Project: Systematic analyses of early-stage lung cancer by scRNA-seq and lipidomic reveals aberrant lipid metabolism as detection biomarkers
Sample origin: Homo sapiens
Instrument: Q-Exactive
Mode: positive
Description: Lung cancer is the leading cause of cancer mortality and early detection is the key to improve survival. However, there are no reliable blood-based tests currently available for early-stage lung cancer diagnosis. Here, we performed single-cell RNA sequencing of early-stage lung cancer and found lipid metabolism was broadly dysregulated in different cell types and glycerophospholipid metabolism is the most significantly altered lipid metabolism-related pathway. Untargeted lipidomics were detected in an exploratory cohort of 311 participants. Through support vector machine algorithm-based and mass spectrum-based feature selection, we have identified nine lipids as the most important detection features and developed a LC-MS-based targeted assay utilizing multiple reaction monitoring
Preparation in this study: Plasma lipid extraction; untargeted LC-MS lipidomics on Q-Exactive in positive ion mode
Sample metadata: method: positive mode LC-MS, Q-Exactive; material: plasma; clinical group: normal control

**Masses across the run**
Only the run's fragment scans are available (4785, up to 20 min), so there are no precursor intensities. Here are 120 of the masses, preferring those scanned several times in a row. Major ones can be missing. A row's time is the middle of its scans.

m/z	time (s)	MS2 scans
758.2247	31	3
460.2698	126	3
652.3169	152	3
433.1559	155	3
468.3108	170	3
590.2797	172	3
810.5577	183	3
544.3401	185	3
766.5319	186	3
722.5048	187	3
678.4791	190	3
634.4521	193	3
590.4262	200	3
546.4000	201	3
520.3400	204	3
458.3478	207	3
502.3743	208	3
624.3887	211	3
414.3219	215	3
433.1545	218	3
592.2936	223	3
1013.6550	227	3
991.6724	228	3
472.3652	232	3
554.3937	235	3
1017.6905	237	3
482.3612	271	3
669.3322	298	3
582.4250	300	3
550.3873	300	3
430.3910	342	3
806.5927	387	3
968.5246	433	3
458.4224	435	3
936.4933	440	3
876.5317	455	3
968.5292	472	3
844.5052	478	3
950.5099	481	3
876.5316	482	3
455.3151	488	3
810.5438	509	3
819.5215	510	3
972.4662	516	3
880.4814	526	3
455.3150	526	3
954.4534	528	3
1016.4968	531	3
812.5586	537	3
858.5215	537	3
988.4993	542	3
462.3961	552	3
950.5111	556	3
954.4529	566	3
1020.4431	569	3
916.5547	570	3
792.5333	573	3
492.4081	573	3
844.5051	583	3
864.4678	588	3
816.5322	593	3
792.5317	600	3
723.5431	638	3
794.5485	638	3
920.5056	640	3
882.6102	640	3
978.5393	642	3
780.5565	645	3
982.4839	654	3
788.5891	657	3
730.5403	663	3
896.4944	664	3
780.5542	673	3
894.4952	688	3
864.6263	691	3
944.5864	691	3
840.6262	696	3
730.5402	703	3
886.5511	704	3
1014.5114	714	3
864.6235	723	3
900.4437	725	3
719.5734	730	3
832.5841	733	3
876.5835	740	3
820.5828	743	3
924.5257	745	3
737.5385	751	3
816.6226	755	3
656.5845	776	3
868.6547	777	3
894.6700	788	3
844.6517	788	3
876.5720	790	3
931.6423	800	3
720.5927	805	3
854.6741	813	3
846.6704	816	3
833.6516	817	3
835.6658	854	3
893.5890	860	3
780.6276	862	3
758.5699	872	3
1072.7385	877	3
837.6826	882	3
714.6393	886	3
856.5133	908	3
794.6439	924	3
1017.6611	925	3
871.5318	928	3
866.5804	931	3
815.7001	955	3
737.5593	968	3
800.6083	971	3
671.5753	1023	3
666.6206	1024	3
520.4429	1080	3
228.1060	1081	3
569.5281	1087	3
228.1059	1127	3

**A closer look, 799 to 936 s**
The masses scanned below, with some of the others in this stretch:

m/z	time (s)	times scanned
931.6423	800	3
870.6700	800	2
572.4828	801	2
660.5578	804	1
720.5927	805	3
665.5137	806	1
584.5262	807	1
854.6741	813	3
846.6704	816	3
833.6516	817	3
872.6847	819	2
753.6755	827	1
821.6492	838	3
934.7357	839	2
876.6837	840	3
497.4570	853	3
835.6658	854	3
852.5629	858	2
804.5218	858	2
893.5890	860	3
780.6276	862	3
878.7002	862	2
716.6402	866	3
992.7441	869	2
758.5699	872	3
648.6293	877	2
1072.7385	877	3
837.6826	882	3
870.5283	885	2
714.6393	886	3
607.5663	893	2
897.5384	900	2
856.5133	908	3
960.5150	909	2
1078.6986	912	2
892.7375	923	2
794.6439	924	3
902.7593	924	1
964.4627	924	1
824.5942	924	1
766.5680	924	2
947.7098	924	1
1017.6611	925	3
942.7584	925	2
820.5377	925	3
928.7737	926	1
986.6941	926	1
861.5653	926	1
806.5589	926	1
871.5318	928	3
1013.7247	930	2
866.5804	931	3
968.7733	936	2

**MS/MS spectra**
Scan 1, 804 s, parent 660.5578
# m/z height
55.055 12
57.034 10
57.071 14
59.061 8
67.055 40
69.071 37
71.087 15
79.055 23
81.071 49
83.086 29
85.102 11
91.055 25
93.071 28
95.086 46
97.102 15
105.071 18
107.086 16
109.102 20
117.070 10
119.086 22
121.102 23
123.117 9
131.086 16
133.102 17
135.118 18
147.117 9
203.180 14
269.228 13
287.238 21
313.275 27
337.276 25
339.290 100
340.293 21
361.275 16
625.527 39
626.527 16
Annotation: DG 18:1_20:4, C41H70O5, [M+NH4]+; diacylglycerol by its class-specific fragments.
Fragment ions: m/z 55.055 C4H7+ | m/z 57.034 C3H5O+ | m/z 57.071 C4H9+ | m/z 67.055 C5H7+ | m/z 69.071 C5H9+ | m/z 71.087 C5H11+ | m/z 79.055 C6H7+ | m/z 81.071 C6H9+ | m/z 83.086 C6H11+ | m/z 85.102 C6H13+ | m/z 91.055 C7H7+ | m/z 93.071 C7H9+ | m/z 95.086 C7H11+ | m/z 97.102 C7H13+ | m/z 105.071 C8H9+ | m/z 107.086 C8H11+ | m/z 109.102 C8H13+ | m/z 117.070 C9H9+ | m/z 119.086 C9H11+ | m/z 121.102 C9H13+ | m/z 123.117 C9H15+ | m/z 131.086 C10H11+ | m/z 133.102 C10H13+ | m/z 135.118 C10H15+ | m/z 147.117 C11H15+ | m/z 203.180 C15H23+ | m/z 269.228 C20H29+ | m/z 287.238 C20H31O+ | m/z 313.275 C19H37O3+ | m/z 337.276 C21H37O3+ | m/z 339.290 C21H39O3+ | m/z 361.275 C23H37O3+ | m/z 625.527 C41H69O4+ (H2O + NH3 lost)

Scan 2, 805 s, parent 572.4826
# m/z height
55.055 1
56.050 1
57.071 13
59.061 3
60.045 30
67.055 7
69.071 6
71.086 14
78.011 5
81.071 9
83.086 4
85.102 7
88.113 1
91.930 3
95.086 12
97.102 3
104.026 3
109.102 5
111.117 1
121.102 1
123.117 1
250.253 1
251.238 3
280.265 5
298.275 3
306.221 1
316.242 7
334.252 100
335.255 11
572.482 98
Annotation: Small ions: 95.086 C7H11+, 85.102 C6H13+, 81.071 C6H9+, 71.086 C5H11+, 69.071 C5H9+, 67.055 C5H7+, 60.045 C2H6NO+, 57.071 C4H9+. Formula candidates: C33H67NO4P+, score 0.10. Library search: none.

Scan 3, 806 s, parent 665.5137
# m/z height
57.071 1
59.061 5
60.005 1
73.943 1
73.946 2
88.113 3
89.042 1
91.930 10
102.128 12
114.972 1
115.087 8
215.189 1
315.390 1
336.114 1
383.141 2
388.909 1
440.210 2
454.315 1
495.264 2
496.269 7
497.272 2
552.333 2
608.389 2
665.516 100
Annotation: Comes out with scan 1, and together they fit one molecule, C41H70O5, as [M+NH4]+ there and [M+Na]+ here. The ion is then C41H70NaO5+.

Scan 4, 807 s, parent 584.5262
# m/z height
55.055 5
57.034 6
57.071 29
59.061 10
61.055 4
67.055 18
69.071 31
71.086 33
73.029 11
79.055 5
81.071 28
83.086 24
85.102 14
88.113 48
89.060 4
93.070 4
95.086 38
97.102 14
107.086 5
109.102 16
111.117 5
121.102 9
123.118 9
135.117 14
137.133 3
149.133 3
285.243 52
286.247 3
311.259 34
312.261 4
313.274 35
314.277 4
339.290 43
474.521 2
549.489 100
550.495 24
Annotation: Ion formula C35H70NO5+; adduct and structure open. A better scan would help confirm this. (p = 0.98).
Fragment ions: m/z 55.055 C4H7+ | m/z 57.034 C3H5O+ | m/z 57.071 C4H9+ | m/z 67.055 C5H7+ | m/z 69.071 C5H9+ | m/z 71.086 C5H11+ | m/z 73.029 C3H5O2+ | m/z 79.055 C6H7+ | m/z 81.071 C6H9+ | m/z 83.086 C6H11+ | m/z 85.102 C6H13+ | m/z 95.086 C7H11+ | m/z 97.102 C7H13+ | m/z 107.086 C8H11+ | m/z 109.102 C8H13+ | m/z 111.117 C8H15+ | m/z 121.102 C9H13+ | m/z 123.118 C9H15+ | m/z 135.117 C10H15+ | m/z 285.243 C17H33O3+ | m/z 311.259 C19H35O3+ | m/z 313.274 C19H37O3+ | m/z 339.290 C21H39O3+ | m/z 549.489 C35H65O4+ (H2O + NH3 lost)

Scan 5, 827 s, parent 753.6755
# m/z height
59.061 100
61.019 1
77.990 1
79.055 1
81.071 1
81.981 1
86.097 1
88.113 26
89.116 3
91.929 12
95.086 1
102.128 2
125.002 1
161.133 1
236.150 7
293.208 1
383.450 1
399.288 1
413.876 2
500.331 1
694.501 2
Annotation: Small ions: 88.113 C5H14N+, 59.061 C2H7N2+. Formula candidates: C45H89N2O6+, score 0.09. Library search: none.

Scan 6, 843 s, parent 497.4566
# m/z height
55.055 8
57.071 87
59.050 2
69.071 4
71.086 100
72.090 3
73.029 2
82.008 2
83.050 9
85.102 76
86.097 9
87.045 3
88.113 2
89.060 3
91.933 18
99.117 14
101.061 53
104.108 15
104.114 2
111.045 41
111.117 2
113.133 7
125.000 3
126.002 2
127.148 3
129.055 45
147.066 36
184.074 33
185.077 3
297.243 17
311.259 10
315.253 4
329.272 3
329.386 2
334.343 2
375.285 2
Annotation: Small ions: 113.133 C8H17+, 104.108 C5H14NO+, 99.117 C7H15+, 86.097 C5H12N+, 85.102 C6H13+, 71.086 C5H11+, 57.071 C4H9+, 55.055 C4H7+. Often a marker: 104.108 (choline); isomers are possible. No confident formula. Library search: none.

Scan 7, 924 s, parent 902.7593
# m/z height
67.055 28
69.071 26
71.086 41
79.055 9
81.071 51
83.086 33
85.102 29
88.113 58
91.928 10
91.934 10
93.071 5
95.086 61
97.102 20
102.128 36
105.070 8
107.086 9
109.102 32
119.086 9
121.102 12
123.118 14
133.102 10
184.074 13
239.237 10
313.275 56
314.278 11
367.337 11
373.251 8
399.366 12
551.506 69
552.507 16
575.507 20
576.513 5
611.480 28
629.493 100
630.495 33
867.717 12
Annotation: Small ions: 123.118 C9H15+, 119.086 C9H11+, 109.102 C8H13+, 107.086 C8H11+, 105.070 C8H9+, 102.128 C6H16N+, 97.102 C7H13+, 95.086 C7H11+, 88.113 C5H14N+, 85.102 C6H13+, 83.086 C6H11+, 81.071 C6H9+, 79.055 C6H7+, 71.086 C5H11+, 69.071 C5H9+, 67.055 C5H7+. No confident formula. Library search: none.

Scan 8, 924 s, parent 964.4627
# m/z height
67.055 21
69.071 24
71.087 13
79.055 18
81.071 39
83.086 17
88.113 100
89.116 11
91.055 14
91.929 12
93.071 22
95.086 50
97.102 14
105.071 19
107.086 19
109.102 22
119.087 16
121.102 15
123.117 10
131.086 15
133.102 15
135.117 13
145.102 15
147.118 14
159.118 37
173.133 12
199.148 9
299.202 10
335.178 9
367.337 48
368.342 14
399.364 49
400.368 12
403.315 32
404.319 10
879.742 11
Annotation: Small ions: 147.118 C11H15+, 145.102 C11H13+, 133.102 C10H13+, 119.087 C9H11+, 109.102 C8H13+, 107.086 C8H11+, 105.071 C8H9+, 97.102 C7H13+, 95.086 C7H11+, 93.071 C7H9+, 91.055 C7H7+, 88.113 C5H14N+, 83.086 C6H11+, 81.071 C6H9+, 79.055 C6H7+, 71.087 C5H11+, 69.071 C5H9+, 67.055 C5H7+. No confident formula. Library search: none.

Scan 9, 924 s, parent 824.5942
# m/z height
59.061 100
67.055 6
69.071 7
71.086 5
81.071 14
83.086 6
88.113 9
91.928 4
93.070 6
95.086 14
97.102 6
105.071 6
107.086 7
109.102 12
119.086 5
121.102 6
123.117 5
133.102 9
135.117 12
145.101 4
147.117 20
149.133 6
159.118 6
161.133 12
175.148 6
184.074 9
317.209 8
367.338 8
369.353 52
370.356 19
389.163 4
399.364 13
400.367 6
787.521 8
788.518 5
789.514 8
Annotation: Small ions: 109.102 C8H13+, 107.086 C8H11+, 105.071 C8H9+, 97.102 C7H13+, 95.086 C7H11+, 93.070 C7H9+, 88.113 C5H14N+, 83.086 C6H11+, 81.071 C6H9+, 71.086 C5H11+, 69.071 C5H9+, 67.055 C5H7+, 59.061 C2H7N2+. No confident formula. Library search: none.

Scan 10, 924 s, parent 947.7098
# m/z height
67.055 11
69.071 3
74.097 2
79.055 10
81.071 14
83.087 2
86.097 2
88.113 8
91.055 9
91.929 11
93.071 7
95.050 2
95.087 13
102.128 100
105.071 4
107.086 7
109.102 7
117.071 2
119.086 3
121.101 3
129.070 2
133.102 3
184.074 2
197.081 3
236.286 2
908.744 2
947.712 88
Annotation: Ion formula C61H96NaO6+; adduct and structure open. This ion alone may not settle the call.

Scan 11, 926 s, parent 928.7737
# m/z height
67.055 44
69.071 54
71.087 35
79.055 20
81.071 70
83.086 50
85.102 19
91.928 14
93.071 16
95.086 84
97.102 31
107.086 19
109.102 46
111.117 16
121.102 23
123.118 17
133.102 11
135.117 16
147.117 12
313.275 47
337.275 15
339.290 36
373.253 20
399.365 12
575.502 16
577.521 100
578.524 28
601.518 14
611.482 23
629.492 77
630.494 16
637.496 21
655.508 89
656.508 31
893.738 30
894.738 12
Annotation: Neutral losses: H2O + NH3 to 893.738. Small ions: 123.118 C9H15+, 121.102 C9H13+, 111.117 C8H15+, 109.102 C8H13+, 107.086 C8H11+, 97.102 C7H13+, 95.086 C7H11+, 93.071 C7H9+, 85.102 C6H13+, 83.086 C6H11+, 81.071 C6H9+, 79.055 C6H7+, 71.087 C5H11+, 69.071 C5H9+, 67.055 C5H7+. No confident formula. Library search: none.

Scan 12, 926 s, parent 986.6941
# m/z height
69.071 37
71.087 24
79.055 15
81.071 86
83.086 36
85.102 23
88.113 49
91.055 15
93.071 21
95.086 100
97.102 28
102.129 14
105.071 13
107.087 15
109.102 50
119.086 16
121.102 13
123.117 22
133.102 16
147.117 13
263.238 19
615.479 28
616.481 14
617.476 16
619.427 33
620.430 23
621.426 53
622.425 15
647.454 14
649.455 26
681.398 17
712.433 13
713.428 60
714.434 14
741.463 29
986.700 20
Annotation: Small ions: 123.117 C9H15+, 119.086 C9H11+, 109.102 C8H13+, 107.087 C8H11+, 105.071 C8H9+, 102.129 C6H16N+, 97.102 C7H13+, 95.086 C7H11+, 93.071 C7H9+, 91.055 C7H7+, 88.113 C5H14N+, 85.102 C6H13+, 83.086 C6H11+, 81.071 C6H9+, 79.055 C6H7+, 71.087 C5H11+, 69.071 C5H9+. No confident formula. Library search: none.

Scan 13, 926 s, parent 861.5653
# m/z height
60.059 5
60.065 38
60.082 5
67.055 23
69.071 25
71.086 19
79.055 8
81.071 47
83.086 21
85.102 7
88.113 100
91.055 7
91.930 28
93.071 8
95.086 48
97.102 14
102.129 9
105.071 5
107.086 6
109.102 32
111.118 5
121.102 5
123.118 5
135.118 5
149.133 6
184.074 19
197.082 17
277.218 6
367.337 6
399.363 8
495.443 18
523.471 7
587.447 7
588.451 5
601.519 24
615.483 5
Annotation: Small ions: 135.118 C10H15+, 121.102 C9H13+, 111.118 C8H15+, 109.102 C8H13+, 102.129 C6H16N+, 97.102 C7H13+, 95.086 C7H11+, 93.071 C7H9+, 91.055 C7H7+, 88.113 C5H14N+, 85.102 C6H13+, 83.086 C6H11+, 81.071 C6H9+, 79.055 C6H7+, 71.086 C5H11+, 69.071 C5H9+, 67.055 C5H7+, 60.082 C3H10N+. No confident formula. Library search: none.

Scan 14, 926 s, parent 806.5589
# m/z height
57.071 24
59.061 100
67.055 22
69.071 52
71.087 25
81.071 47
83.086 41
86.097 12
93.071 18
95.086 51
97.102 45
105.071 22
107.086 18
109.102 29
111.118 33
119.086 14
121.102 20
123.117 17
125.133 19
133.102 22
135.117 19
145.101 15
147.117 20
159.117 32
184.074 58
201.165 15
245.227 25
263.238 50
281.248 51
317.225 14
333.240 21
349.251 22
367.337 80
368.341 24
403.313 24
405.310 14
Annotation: Small ions: 125.133 C9H17+, 119.086 C9H11+, 111.118 C8H15+, 109.102 C8H13+, 107.086 C8H11+, 105.071 C8H9+, 97.102 C7H13+, 95.086 C7H11+, 93.071 C7H9+, 86.097 C5H12N+, 83.086 C6H11+, 81.071 C6H9+, 71.087 C5H11+, 69.071 C5H9+, 67.055 C5H7+, 59.061 C2H7N2+, 57.071 C4H9+. No confident formula. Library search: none.

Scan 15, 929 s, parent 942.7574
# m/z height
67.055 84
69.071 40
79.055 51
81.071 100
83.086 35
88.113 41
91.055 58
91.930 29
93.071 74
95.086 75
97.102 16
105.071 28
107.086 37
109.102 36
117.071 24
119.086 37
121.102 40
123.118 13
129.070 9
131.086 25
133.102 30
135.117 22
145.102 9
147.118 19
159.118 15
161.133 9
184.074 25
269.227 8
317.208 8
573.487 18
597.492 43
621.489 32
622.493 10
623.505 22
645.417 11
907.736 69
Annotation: Best ion formula, uncertain: C61H100NO6+. (p = 0.88). Likely class: Glycerolipids.
Fragment ions: m/z 67.055 C5H7+ | m/z 69.071 C5H9+ | m/z 79.055 C6H7+ | m/z 81.071 C6H9+ | m/z 83.086 C6H11+ | m/z 91.055 C7H7+ | m/z 93.071 C7H9+ | m/z 95.086 C7H11+ | m/z 97.102 C7H13+ | m/z 105.071 C8H9+ | m/z 107.086 C8H11+ | m/z 109.102 C8H13+ | m/z 117.071 C9H9+ | m/z 119.086 C9H11+ | m/z 121.102 C9H13+ | m/z 123.118 C9H15+ | m/z 129.070 C10H9+ | m/z 131.086 C10H11+ | m/z 133.102 C10H13+ | m/z 135.117 C10H15+ | m/z 145.102 C11H13+ | m/z 147.118 C11H15+ | m/z 159.118 C12H15+ | m/z 161.133 C12H17+ | m/z 269.227 C20H29+ | m/z 573.487 C37H65O4+ | m/z 597.492 C39H65O4+ | m/z 621.489 C41H65O4+ | m/z 623.505 C41H67O4+ | m/z 645.417 C41H57O6+

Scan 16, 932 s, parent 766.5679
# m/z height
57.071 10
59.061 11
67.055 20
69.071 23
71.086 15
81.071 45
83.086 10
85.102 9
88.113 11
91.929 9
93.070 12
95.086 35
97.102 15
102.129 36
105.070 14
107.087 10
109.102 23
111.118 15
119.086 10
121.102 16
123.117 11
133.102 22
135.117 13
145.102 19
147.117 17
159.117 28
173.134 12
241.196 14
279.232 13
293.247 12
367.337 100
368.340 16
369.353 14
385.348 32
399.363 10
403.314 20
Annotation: Small ions: 173.134 C13H17+, 123.117 C9H15+, 121.102 C9H13+, 119.086 C9H11+, 111.118 C8H15+, 109.102 C8H13+, 107.087 C8H11+, 105.070 C8H9+, 102.129 C6H16N+, 97.102 C7H13+, 95.086 C7H11+, 93.070 C7H9+, 88.113 C5H14N+, 85.102 C6H13+, 83.086 C6H11+, 81.071 C6H9+, 71.086 C5H11+, 69.071 C5H9+, 67.055 C5H7+, 59.061 C2H7N2+, 57.071 C4H9+. No confident formula. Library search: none.

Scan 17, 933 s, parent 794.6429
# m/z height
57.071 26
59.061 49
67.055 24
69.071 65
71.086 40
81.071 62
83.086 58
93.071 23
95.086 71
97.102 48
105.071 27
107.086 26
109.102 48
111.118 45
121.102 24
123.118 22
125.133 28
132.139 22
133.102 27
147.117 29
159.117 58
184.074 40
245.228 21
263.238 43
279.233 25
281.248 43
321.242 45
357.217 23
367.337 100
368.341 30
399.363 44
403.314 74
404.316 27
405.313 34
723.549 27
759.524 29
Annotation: Small ions: 132.139 C7H18NO+, 125.133 C9H17+, 123.118 C9H15+, 121.102 C9H13+, 111.118 C8H15+, 109.102 C8H13+, 107.086 C8H11+, 105.071 C8H9+, 97.102 C7H13+, 95.086 C7H11+, 93.071 C7H9+, 83.086 C6H11+, 81.071 C6H9+, 71.086 C5H11+, 69.071 C5H9+, 67.055 C5H7+, 59.061 C2H7N2+, 57.071 C4H9+. No confident formula. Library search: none.

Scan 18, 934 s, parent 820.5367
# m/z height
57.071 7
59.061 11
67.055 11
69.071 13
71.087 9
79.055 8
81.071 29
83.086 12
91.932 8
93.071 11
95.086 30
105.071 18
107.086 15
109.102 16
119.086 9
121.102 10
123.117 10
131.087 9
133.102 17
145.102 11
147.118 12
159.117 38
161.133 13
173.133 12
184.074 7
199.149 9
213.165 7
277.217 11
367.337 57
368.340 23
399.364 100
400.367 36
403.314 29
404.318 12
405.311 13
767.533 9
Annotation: Small ions: 147.118 C11H15+, 133.102 C10H13+, 131.087 C10H11+, 121.102 C9H13+, 119.086 C9H11+, 109.102 C8H13+, 107.086 C8H11+, 105.071 C8H9+, 95.086 C7H11+, 93.071 C7H9+, 83.086 C6H11+, 81.071 C6H9+, 79.055 C6H7+, 71.087 C5H11+, 69.071 C5H9+, 67.055 C5H7+, 59.061 C2H7N2+, 57.071 C4H9+. No confident formula. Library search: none.

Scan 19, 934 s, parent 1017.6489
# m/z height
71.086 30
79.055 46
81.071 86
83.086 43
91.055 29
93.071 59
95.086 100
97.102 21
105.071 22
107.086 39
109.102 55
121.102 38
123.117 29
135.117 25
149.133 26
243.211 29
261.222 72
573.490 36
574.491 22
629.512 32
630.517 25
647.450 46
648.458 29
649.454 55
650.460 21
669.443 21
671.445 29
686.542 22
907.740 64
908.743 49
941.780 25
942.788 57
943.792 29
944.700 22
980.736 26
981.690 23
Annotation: Small ions: 123.117 C9H15+, 121.102 C9H13+, 109.102 C8H13+, 107.086 C8H11+, 105.071 C8H9+, 97.102 C7H13+, 95.086 C7H11+, 93.071 C7H9+, 91.055 C7H7+, 83.086 C6H11+, 81.071 C6H9+, 79.055 C6H7+, 71.086 C5H11+. Often a marker: 91.055 (benzyl or tropylium); isomers are possible. No confident formula. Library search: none.

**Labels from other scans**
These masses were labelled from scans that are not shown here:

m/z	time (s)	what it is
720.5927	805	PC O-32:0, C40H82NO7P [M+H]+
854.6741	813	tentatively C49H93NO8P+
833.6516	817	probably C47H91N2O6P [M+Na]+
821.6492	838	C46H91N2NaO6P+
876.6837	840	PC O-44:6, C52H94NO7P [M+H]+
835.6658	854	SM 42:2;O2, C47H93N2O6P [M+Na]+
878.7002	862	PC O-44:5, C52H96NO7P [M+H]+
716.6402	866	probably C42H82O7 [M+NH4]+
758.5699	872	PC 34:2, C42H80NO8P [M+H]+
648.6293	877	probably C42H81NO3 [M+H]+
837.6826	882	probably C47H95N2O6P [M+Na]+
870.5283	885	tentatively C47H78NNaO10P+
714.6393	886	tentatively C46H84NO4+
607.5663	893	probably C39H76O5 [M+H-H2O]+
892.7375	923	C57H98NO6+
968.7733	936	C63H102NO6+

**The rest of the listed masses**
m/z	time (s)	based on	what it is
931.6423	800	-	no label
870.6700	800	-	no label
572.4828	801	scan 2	no label
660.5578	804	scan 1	DG 18:1_20:4, C41H70O5 [M+NH4]+
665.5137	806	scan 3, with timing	probably [M+Na]+ of the molecule that gives 660.5578 (DG 18:1_20:4)
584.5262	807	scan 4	probably C35H70NO5+
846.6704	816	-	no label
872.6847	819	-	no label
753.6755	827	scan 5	no label
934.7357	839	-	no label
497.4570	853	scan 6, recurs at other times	no label (perhaps background, or a peak's tail)
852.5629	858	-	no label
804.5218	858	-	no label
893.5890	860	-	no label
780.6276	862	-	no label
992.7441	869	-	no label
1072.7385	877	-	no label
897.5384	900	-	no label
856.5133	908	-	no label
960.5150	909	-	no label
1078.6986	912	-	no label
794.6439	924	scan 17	no label
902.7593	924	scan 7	no label
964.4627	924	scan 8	no label
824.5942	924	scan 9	no label
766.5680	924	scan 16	no label
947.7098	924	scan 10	probably C61H96NaO6+
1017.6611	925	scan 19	no label
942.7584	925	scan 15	tentatively C61H100NO6+
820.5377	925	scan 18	no label
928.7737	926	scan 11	no label
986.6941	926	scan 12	no label
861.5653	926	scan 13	no label
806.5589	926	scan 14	no label
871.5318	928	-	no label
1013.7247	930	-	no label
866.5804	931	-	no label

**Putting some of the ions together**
- At 804 s, 2 masses probably come from one molecule, DG 18:1_20:4 (C41H70O5): 660.5578 [M+NH4]+ and 665.5137 [M+Na]+.